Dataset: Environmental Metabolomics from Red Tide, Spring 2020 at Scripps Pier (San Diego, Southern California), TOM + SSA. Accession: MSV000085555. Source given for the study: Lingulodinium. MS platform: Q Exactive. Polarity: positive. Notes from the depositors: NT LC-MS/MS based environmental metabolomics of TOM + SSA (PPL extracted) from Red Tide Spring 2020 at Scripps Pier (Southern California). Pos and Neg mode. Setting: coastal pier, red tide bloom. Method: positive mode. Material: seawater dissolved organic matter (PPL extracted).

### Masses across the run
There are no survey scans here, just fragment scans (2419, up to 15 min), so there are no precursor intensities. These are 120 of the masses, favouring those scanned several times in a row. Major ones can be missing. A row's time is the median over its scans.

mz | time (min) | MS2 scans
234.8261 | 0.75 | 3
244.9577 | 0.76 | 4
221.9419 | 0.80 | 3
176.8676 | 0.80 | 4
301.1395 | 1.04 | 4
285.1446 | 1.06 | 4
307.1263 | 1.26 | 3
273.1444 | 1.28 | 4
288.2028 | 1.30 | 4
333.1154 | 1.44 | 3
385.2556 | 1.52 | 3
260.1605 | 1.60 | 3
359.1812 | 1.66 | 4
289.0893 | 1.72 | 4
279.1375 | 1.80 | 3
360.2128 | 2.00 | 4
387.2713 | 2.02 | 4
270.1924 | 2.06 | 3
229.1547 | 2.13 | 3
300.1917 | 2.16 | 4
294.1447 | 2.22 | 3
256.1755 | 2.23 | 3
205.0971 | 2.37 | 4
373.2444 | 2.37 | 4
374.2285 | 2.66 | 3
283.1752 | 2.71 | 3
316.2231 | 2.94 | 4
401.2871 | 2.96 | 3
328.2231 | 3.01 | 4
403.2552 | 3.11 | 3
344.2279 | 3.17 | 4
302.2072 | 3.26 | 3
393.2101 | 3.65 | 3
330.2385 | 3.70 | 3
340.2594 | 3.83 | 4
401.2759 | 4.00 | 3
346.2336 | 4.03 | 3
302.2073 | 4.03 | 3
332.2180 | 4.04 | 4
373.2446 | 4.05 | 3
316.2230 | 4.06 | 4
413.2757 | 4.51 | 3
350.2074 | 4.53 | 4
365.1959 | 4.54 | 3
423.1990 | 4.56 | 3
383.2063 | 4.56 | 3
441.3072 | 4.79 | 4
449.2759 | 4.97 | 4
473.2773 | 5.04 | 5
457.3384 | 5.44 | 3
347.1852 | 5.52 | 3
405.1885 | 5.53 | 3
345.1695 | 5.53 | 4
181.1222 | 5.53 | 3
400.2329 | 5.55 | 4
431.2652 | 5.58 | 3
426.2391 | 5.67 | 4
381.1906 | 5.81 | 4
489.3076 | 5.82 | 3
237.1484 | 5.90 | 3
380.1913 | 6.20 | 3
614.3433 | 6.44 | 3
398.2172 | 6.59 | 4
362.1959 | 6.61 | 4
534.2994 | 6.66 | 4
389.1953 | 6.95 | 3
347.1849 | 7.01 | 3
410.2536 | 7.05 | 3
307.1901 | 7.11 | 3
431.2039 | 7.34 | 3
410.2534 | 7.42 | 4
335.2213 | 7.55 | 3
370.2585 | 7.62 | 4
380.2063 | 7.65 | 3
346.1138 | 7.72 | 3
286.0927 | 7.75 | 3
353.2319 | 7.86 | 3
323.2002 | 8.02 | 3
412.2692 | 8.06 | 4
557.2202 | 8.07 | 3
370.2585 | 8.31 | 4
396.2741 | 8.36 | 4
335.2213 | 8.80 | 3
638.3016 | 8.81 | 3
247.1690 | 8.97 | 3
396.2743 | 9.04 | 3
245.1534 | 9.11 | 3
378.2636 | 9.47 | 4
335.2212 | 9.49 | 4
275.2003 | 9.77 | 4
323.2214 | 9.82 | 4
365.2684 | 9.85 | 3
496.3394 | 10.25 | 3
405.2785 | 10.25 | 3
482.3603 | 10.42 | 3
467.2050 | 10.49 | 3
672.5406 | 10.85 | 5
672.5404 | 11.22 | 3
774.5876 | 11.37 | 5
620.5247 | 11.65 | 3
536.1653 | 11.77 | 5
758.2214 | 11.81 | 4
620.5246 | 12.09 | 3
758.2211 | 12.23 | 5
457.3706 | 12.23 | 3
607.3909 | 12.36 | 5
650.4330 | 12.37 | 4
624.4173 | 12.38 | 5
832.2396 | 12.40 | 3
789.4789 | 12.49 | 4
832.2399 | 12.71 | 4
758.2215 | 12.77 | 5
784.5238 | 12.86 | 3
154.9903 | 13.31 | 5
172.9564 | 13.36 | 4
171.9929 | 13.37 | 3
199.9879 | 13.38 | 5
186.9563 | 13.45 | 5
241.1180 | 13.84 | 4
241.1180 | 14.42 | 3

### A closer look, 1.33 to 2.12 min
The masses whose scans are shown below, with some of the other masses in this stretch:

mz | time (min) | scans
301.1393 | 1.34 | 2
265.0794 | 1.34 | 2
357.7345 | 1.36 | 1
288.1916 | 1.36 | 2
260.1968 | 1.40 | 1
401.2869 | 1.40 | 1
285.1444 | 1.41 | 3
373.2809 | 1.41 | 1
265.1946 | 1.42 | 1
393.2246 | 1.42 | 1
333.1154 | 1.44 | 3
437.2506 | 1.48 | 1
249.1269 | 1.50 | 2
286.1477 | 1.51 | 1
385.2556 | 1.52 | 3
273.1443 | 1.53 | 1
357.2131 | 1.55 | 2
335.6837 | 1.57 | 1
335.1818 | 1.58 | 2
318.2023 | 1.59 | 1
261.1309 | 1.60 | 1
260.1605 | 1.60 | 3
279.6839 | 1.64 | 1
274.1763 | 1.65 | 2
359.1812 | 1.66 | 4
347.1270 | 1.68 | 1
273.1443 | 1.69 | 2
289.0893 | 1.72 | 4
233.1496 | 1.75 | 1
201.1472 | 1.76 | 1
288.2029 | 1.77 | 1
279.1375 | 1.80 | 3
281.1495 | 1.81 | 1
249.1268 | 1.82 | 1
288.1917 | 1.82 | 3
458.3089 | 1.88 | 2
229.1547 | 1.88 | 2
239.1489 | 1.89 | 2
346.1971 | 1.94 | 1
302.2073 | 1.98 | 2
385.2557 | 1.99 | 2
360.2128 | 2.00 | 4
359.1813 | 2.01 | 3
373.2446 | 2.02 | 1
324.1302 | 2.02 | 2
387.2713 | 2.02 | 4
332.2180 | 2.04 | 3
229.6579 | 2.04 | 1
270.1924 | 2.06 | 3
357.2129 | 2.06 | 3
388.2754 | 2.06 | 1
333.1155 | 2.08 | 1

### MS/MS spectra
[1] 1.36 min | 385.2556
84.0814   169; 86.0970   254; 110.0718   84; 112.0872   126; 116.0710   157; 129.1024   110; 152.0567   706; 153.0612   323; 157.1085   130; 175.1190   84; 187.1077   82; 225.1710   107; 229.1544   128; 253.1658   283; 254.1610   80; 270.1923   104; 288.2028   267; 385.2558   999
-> Ion C17H33N6O4+, likely [M+H]+ of C17H32N6O4; structure open. (p = 0.99).
Peaks: m/z 84.0814 C5H10N+; m/z 86.0970 C5H12N+; m/z 110.0718 C5H8N3+; m/z 112.0872 C5H10N3+; m/z 116.0710 C5H10NO2+; m/z 129.1024 C6H13N2O+; m/z 152.0567 C5H6N5O+; m/z 157.1085 C6H13N4O+; m/z 175.1190 C6H15N4O2+; m/z 187.1077 C8H15N2O3+; m/z 225.1710 C11H21N4O+; m/z 229.1544 C11H21N2O3+; m/z 253.1658 C12H21N4O2+; m/z 254.1610 C11H20N5O2+; m/z 270.1923 C12H24N5O2+; m/z 288.2028 C12H26N5O3+ (loss of C5H7NO); m/z 385.2558 precursor

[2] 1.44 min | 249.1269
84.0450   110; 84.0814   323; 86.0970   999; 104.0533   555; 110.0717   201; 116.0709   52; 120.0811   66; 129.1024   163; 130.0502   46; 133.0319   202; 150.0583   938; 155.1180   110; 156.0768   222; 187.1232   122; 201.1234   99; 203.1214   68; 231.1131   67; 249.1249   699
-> Candidate ion formulas, none certain: C10H21N2O3S+ 0.83. If right, neutral C10H20N2O3S, [M+H]+. If C10H21N2O3S+: assigned ions: 203.1214 C9H19N2OS+, 201.1234 C9H17N2O3+, 155.1180 C8H15N2O+, 150.0583 C5H12NO2S+, 133.0319 C5H9O2S+, 130.0502 C5H8NO3+, 129.1024 C6H13N2O+, 120.0811 C8H10N+, 116.0709 C5H10NO2+, 104.0533 C4H10NS+, 86.0970 C5H12N+, 84.0814 C5H10N+, 84.0450 C4H6NO+. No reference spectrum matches.

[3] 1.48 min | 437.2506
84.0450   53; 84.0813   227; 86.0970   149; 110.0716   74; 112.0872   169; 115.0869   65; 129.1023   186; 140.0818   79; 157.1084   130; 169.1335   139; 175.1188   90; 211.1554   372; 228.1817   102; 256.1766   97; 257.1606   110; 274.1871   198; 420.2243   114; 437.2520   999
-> [M+H]+ of C20H32N6O5; a weak lead is Arg-Val-Tyr, CC(C)C(NC(=O)C(N)CCCN=C(N)N)C(=O)NC(Cc1ccc(O)cc1)C(=O)O or something close to it. (p = 0.51).
Peaks: m/z 84.0450 C4H6NO+; m/z 84.0813 C5H10N+; m/z 86.0970 C5H12N+; m/z 110.0716 C5H8N3+; m/z 112.0872 C5H10N3+; m/z 115.0869 C5H11N2O+; m/z 129.1023 C6H13N2O+; m/z 140.0818 C6H10N3O+; m/z 157.1084 C6H13N4O+; m/z 169.1335 C9H17N2O+; m/z 175.1188 C6H15N4O2+; m/z 211.1554 C10H19N4O+; m/z 228.1817 C10H22N5O+; m/z 256.1766 C11H22N5O2+; m/z 257.1606 C11H21N4O3+; m/z 274.1871 C11H24N5O3+; m/z 420.2243 C20H30N5O5+ (loss of NH3); m/z 437.2520 precursor
Candidates for C20H32N6O5 [M+H]+, with the chance of each: Arg-Val-Tyr, CC(C)C(NC(=O)C(N)CCCN=C(N)N)C(=O)NC(Cc1ccc(O)cc1)C(=O)O: 0.34; none of these: 0.66

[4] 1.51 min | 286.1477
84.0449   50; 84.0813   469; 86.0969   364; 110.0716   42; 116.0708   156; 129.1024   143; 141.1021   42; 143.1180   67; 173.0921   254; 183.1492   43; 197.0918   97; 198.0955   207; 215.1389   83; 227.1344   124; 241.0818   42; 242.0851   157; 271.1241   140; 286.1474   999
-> [M+H]+ of C13H20N2O5, probably Palythene, CC=CNC1=C(OC)C(=NCC(=O)O)CC(O)(CO)C1. The selected precursor is its M+1 isotope peak. (p = 0.90)

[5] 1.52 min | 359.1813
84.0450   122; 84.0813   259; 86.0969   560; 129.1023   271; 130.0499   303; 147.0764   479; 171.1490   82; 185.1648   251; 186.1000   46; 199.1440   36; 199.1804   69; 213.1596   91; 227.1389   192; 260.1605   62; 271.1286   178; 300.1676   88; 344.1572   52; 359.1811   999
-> Ion formula probably C16H27N2O7+. This scan alone may not settle the call. (p = 0.70).
Peaks: m/z 84.0450 C4H6NO+; m/z 84.0813 C5H10N+; m/z 86.0969 C5H12N+; m/z 129.1023 C6H13N2O+; m/z 130.0499 C5H8NO3+; m/z 147.0764 C5H11N2O3+; m/z 171.1490 C9H19N2O+; m/z 185.1648 C10H21N2O+; m/z 199.1440 C10H19N2O2+; m/z 199.1804 C11H23N2O+; m/z 213.1596 C11H21N2O2+; m/z 227.1389 C11H19N2O3+; m/z 271.1286 C12H19N2O5+ (loss of C4H8O2); m/z 300.1676 C14H24N2O5+•; m/z 359.1811 precursor

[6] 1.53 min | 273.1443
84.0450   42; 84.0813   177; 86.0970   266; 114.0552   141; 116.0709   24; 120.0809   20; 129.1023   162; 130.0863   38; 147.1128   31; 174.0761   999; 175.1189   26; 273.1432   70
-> Ion C12H21N2O5+, likely [M+H]+ of C12H20N2O5; structure open. (p = 0.77).
Peaks: m/z 84.0450 C4H6NO+; m/z 84.0813 C5H10N+; m/z 86.0970 C5H12N+; m/z 114.0552 C5H8NO2+; m/z 129.1023 C6H13N2O+; m/z 174.0761 C7H12NO4+ (loss of C5H9NO); m/z 273.1432 precursor

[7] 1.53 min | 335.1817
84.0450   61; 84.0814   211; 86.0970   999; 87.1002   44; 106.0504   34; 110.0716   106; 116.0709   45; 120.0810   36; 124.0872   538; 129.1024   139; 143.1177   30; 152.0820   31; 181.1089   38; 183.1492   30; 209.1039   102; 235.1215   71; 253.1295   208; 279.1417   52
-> By mass alone: 129.1024 C6H13N2O+, 124.0872 C6H10N3+, 110.0716 C5H8N3+, 86.0970 C5H12N+, 84.0814 C5H10N+, 84.0450 C4H6NO+. Possible markers: 86.0970 (leucine or isoleucine immonium), 84.0814 (lysine or pipecolate immonium). No confident formula. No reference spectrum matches.

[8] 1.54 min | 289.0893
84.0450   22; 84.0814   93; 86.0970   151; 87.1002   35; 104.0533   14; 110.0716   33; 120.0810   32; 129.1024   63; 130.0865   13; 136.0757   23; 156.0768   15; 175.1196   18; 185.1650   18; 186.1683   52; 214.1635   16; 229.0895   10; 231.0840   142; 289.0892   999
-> By mass alone: 156.0768 C6H10N3O2+, 136.0757 C8H10NO+, 130.0865 C6H12NO2+, 110.0716 C5H8N3+, 86.0970 C5H12N+, 84.0814 C5H10N+, 84.0450 C4H6NO+. Possible markers: 136.0757 (tyrosine immonium), 110.0716 (histidine immonium), 86.0970 (leucine or isoleucine immonium). No confident formula. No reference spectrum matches.

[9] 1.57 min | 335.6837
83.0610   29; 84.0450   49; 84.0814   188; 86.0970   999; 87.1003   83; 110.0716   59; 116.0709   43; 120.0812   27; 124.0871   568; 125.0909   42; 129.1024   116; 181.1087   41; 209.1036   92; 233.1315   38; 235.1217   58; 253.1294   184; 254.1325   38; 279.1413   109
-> By mass alone: 129.1024 C6H13N2O+, 124.0871 C6H10N3+, 110.0716 C5H8N3+, 86.0970 C5H12N+, 84.0814 C5H10N+. Possible markers: 86.0970 (leucine or isoleucine immonium), 84.0814 (lysine or pipecolate immonium). No confident formula. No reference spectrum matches.

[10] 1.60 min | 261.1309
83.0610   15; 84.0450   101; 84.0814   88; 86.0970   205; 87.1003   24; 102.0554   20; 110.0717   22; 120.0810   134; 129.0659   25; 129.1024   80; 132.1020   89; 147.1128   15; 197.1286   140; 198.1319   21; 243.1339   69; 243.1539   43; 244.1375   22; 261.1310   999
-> By mass alone: 132.1020 C6H14NO2+, 129.1024 C6H13N2O+, 129.0659 C5H9N2O2+, 120.0810 C8H10N+, 110.0717 C5H8N3+, 102.0554 C4H8NO2+, 86.0970 C5H12N+, 84.0814 C5H10N+, 84.0450 C4H6NO+, 83.0610 C4H7N2+. Possible markers: 120.0810 (phenylalanine immonium), 86.0970 (leucine or isoleucine immonium), 84.0814 (lysine or pipecolate immonium). No confident formula. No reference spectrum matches.

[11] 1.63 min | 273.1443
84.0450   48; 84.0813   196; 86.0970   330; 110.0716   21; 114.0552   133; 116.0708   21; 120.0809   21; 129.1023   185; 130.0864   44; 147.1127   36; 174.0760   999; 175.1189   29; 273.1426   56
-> Ion C12H21N2O5+, likely [M+H]+ of C12H20N2O5; structure open. (p = 0.76).
Peaks: m/z 84.0450 C4H6NO+; m/z 84.0813 C5H10N+; m/z 86.0970 C5H12N+; m/z 114.0552 C5H8NO2+; m/z 129.1023 C6H13N2O+; m/z 130.0864 C6H12NO2+; m/z 174.0760 C7H12NO4+ (loss of C5H9NO); m/z 273.1426 precursor

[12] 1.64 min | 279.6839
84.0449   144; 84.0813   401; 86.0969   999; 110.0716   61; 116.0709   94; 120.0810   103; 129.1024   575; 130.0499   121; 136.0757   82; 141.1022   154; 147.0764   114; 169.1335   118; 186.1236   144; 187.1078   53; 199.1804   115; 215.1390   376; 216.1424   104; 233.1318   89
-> No confident formula. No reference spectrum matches.

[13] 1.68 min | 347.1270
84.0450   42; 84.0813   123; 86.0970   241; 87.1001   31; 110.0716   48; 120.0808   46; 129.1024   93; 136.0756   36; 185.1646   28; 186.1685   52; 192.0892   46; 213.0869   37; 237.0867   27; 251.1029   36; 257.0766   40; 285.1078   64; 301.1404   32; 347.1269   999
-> By mass alone: 136.0756 C8H10NO+, 129.1024 C6H13N2O+, 120.0808 C8H10N+, 110.0716 C5H8N3+, 86.0970 C5H12N+, 84.0813 C5H10N+, 84.0450 C4H6NO+. Possible markers: 120.0808 (phenylalanine immonium), 110.0716 (histidine immonium), 86.0970 (leucine or isoleucine immonium). Candidate ion formulas, none certain: C14H23N2O6S+ 0.50. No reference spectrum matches.

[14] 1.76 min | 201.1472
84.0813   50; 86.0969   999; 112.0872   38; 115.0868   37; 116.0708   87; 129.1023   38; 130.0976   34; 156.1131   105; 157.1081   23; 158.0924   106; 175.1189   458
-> By mass alone: 158.0924 C6H12N3O2+, 156.1131 C7H14N3O+. No confident formula. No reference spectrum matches.

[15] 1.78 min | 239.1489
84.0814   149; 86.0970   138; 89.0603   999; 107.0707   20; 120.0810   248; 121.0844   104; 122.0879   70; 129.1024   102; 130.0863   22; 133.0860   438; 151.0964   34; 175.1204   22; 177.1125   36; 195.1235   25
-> By mass alone: 133.0860 C6H13O3+, 129.1024 C6H13N2O+, 120.0810 C8H10N+, 89.0603 C4H9O2+, 86.0970 C5H12N+, 84.0814 C5H10N+. Possible markers: 133.0860 (polyethylene glycol unit), 120.0810 (phenylalanine immonium), 89.0603 (polyethylene glycol unit). No confident formula. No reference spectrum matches.

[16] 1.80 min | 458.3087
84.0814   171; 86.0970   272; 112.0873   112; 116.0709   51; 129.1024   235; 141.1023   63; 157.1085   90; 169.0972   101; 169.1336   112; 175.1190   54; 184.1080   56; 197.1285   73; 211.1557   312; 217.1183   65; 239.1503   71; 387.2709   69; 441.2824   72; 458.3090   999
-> Ion formula probably C20H40N7O5+. The call may need more than this one scan. (p = 0.54).
Peaks: m/z 84.0814 C5H10N+; m/z 86.0970 C5H12N+; m/z 112.0873 C5H10N3+; m/z 116.0709 C5H10NO2+; m/z 129.1024 C6H13N2O+; m/z 141.1023 C7H13N2O+; m/z 157.1085 C6H13N4O+; m/z 169.0972 C8H13N2O2+; m/z 169.1336 C9H17N2O+; m/z 175.1190 C6H15N4O2+; m/z 184.1080 C8H14N3O2+; m/z 197.1285 C10H17N2O2+; m/z 211.1557 C10H19N4O+; m/z 217.1183 C9H17N2O4+; m/z 239.1503 C11H19N4O2+; m/z 387.2709 C17H35N6O4+ (loss of C3H5NO); m/z 441.2824 C20H37N6O5+ (loss of NH3); m/z 458.3090 precursor

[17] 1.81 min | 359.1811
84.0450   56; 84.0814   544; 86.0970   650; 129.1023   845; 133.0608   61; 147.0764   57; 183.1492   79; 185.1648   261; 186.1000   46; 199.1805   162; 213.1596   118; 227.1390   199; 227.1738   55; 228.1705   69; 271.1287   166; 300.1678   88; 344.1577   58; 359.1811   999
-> Ion formula probably C16H27N2O7+. This scan alone may not settle the call. (p = 0.67).
Peaks: m/z 84.0450 C4H6NO+; m/z 84.0814 C5H10N+; m/z 86.0970 C5H12N+; m/z 129.1023 C6H13N2O+; m/z 133.0608 C4H9N2O3+; m/z 147.0764 C5H11N2O3+; m/z 183.1492 C10H19N2O+; m/z 185.1648 C10H21N2O+; m/z 199.1805 C11H23N2O+; m/z 213.1596 C11H21N2O2+; m/z 227.1390 C11H19N2O3+; m/z 271.1287 C12H19N2O5+ (loss of C4H8O2); m/z 300.1678 C14H24N2O5+•; m/z 359.1811 precursor

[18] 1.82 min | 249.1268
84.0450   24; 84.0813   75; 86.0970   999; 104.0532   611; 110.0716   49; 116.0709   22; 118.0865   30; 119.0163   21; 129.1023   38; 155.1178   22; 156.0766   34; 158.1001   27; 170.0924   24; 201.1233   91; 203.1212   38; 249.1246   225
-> [M+H]+ of C10H20N2O3S; a weak lead is met-val, CSCCC(N)C(=O)NC(C(=O)O)C(C)C or something close to it. (p = 0.59). Class: Carboxylic acids and derivatives.
Peaks: m/z 84.0813 C5H10N+; m/z 86.0970 C5H12N+; m/z 104.0532 C4H10NS+; m/z 201.1233 C9H17N2O3+ (loss of CH4S); m/z 249.1246 precursor
Candidates for C10H20N2O3S [M+H]+, with the chance of each: met-val, CSCCC(N)C(=O)NC(C(=O)O)C(C)C: 0.43; none of these: 0.57

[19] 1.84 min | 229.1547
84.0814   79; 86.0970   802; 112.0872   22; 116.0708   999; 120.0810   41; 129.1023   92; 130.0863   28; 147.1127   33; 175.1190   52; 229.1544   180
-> [M+H]+ of C11H20N2O3; a weak lead is H-Ile-Pro-OH, CCC(C)C(N)C(=O)N1CCCC1C(=O)O or something close to it. (p = 0.51). Class: Carboxylic acids and derivatives.
Peaks: m/z 84.0814 C5H10N+; m/z 86.0970 C5H12N+; m/z 116.0708 C5H10NO2+; m/z 120.0810 C8H10N+; m/z 129.1023 C6H13N2O+; m/z 229.1544 precursor
Candidates for C11H20N2O3 [M+H]+, with the chance of each: H-Ile-Pro-OH, CCC(C)C(N)C(=O)N1CCCC1C(=O)O: 0.18; Leucylproline, CC(C)CC(N)C(=O)N1CCCC1C(=O)O: 0.14; none of these: 0.68

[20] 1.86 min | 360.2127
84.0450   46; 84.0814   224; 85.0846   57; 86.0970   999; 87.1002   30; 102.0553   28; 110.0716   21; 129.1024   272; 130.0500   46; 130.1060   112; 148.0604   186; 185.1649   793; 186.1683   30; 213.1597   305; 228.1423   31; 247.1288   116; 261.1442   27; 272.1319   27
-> Ion C16H30N3O6+, likely [M+H]+ of C16H29N3O6; structure open. (p = 0.98). Class: Polypeptides.
Peaks: m/z 84.0450 C4H6NO+; m/z 84.0814 C5H10N+; m/z 86.0970 C5H12N+; m/z 129.1024 C6H13N2O+; m/z 130.0500 C5H8NO3+; m/z 148.0604 C5H10NO4+; m/z 185.1649 C10H21N2O+; m/z 213.1597 C11H21N2O2+; m/z 247.1288 C10H19N2O5+
Candidates for C16H29N3O6 [M+H]+, with the chance of each: Leu-Val-Glu, CC(C)CC(N)C(=O)NC(C(=O)NC(CCC(=O)O)C(=O)O)C(C)C: 0.18; Ile-Val-Glu, CCC(C)C(N)C(=O)NC(C(=O)NC(CCC(=O)O)C(=O)O)C(C)C: 0.09; Val-Leu-Glu, CC(C)CC(NC(=O)C(N)C(C)C)C(=O)NC(CCC(=O)O)C(=O)O: 0.04; none of these: 0.69

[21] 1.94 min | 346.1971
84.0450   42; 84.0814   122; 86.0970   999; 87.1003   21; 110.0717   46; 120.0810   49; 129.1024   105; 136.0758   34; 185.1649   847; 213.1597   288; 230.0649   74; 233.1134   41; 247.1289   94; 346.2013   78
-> Ion C15H28N3O6+, likely [M+H]+ of C15H27N3O6; structure open. (p = 0.98). Class: Polypeptides.
Peaks: m/z 84.0450 C4H6NO+; m/z 84.0814 C5H10N+; m/z 86.0970 C5H12N+; m/z 110.0717 C5H8N3+; m/z 120.0810 C8H10N+; m/z 129.1024 C6H13N2O+; m/z 185.1649 C10H21N2O+; m/z 213.1597 C11H21N2O2+; m/z 233.1134 C9H17N2O5+; m/z 247.1289 C10H19N2O5+ (loss of C5H9NO); m/z 346.2013 precursor

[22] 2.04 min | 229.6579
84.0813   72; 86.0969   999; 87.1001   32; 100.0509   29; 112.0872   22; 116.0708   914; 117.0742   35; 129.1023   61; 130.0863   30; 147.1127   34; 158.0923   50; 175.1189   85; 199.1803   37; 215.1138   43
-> No confident formula. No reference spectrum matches.

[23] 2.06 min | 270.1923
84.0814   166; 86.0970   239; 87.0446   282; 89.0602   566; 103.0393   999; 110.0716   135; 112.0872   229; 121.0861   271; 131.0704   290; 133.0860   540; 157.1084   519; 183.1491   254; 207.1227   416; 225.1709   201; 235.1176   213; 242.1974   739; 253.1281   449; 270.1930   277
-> Ion C12H24N5O2+, likely [M+H]+ of C12H23N5O2; structure open. This scan alone may not settle the call. (p = 0.72).
Peaks: m/z 84.0814 C5H10N+; m/z 86.0970 C5H12N+; m/z 87.0446 C4H7O2+; m/z 110.0716 C5H8N3+; m/z 112.0872 C5H10N3+; m/z 157.1084 C6H13N4O+; m/z 183.1491 C10H19N2O+ (loss of C2H5N3O); m/z 225.1709 C11H21N4O+ (loss of CH3NO); m/z 242.1974 C11H24N5O+ (loss of CO); m/z 270.1930 precursor

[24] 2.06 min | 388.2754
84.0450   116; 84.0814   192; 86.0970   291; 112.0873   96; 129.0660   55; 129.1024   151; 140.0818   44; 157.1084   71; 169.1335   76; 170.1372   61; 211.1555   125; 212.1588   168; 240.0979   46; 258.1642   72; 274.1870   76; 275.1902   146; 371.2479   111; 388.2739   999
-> Ion C17H35N6O4+, likely [M+H]+ of C17H34N6O4; structure open. The selected precursor is its M+1 isotope peak. (p = 0.71)

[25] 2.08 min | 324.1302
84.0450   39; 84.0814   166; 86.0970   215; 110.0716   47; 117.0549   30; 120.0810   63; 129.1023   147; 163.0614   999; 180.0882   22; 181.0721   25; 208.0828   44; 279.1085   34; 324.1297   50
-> Ion C13H18N5O5+, likely [M+H]+ of C13H17N5O5; structure open. (p = 0.82). Class: Purine nucleosides.
Peaks: m/z 84.0814 C5H10N+; m/z 86.0970 C5H12N+; m/z 110.0716 C5H8N3+; m/z 120.0810 C8H10N+; m/z 129.1023 C6H13N2O+; m/z 163.0614 C7H7N4O+; m/z 208.0828 C8H10N5O2+; m/z 324.1297 precursor

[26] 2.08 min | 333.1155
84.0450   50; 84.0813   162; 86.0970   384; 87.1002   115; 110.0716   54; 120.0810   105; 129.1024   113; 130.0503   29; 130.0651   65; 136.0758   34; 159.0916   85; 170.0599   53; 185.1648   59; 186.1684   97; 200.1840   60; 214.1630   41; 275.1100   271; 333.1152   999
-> By mass alone: 136.0758 C8H10NO+, 130.0651 C9H8N+, 130.0503 C5H8NO3+, 129.1024 C6H13N2O+, 120.0810 C8H10N+, 110.0716 C5H8N3+, 86.0970 C5H12N+, 84.0813 C5H10N+, 84.0450 C4H6NO+. Possible markers: 130.0651 (indole methylene), 120.0810 (phenylalanine immonium), 86.0970 (leucine or isoleucine immonium). No confident formula. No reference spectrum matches.

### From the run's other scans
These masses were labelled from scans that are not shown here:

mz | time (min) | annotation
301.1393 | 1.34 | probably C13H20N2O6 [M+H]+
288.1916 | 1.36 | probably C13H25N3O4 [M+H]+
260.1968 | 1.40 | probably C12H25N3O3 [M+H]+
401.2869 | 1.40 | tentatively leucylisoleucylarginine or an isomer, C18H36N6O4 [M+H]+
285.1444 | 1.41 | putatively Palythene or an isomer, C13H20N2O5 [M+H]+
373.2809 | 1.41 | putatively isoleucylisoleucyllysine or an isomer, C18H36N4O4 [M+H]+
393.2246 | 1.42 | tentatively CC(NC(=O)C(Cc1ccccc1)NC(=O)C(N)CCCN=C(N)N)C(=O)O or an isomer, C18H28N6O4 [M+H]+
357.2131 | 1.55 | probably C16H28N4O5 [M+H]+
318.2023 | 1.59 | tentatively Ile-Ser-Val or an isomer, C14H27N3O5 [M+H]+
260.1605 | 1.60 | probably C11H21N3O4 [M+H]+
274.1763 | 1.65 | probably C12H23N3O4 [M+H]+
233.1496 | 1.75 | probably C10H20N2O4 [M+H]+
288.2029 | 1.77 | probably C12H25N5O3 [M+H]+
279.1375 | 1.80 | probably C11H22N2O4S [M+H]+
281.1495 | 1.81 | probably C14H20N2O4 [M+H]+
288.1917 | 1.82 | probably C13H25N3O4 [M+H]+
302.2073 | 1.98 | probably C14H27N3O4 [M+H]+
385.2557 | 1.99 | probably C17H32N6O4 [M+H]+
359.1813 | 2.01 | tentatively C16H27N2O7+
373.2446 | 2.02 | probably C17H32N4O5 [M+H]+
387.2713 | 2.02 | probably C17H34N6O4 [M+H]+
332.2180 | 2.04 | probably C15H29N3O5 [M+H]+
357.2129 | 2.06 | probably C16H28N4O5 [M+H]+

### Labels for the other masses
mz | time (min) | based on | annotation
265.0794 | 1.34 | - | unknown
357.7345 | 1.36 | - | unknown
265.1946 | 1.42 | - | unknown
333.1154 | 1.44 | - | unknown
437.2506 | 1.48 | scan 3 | tentatively Arg-Val-Tyr or an isomer, C20H32N6O5 [M+H]+
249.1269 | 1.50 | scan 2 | unknown
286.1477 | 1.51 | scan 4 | perhaps an isotope peak of C13H21N2O5+
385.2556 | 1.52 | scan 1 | probably C17H32N6O4 [M+H]+
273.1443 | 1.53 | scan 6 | probably C12H20N2O5 [M+H]+
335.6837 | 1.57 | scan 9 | unknown
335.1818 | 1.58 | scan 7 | unknown
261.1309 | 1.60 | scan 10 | unknown
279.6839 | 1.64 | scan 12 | unknown
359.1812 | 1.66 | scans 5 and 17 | tentatively C16H27N2O7+
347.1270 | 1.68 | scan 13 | unknown
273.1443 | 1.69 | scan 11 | probably C12H20N2O5 [M+H]+
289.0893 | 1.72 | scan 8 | unknown
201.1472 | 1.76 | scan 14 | unknown
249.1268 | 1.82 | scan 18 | tentatively met-val or an isomer, C10H20N2O3S [M+H]+
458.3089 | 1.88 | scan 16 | tentatively C20H40N7O5+
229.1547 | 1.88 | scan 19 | tentatively H-Ile-Pro-OH or an isomer, C11H20N2O3 [M+H]+
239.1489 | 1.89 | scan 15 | unknown
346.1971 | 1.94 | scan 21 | probably C15H27N3O6 [M+H]+
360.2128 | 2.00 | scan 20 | probably C16H29N3O6 [M+H]+
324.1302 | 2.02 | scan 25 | probably C13H17N5O5 [M+H]+
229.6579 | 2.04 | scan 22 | unknown
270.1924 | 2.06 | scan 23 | probably C12H23N5O2 [M+H]+
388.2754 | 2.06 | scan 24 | perhaps an isotope peak of C17H35N6O4+
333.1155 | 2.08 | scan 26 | unknown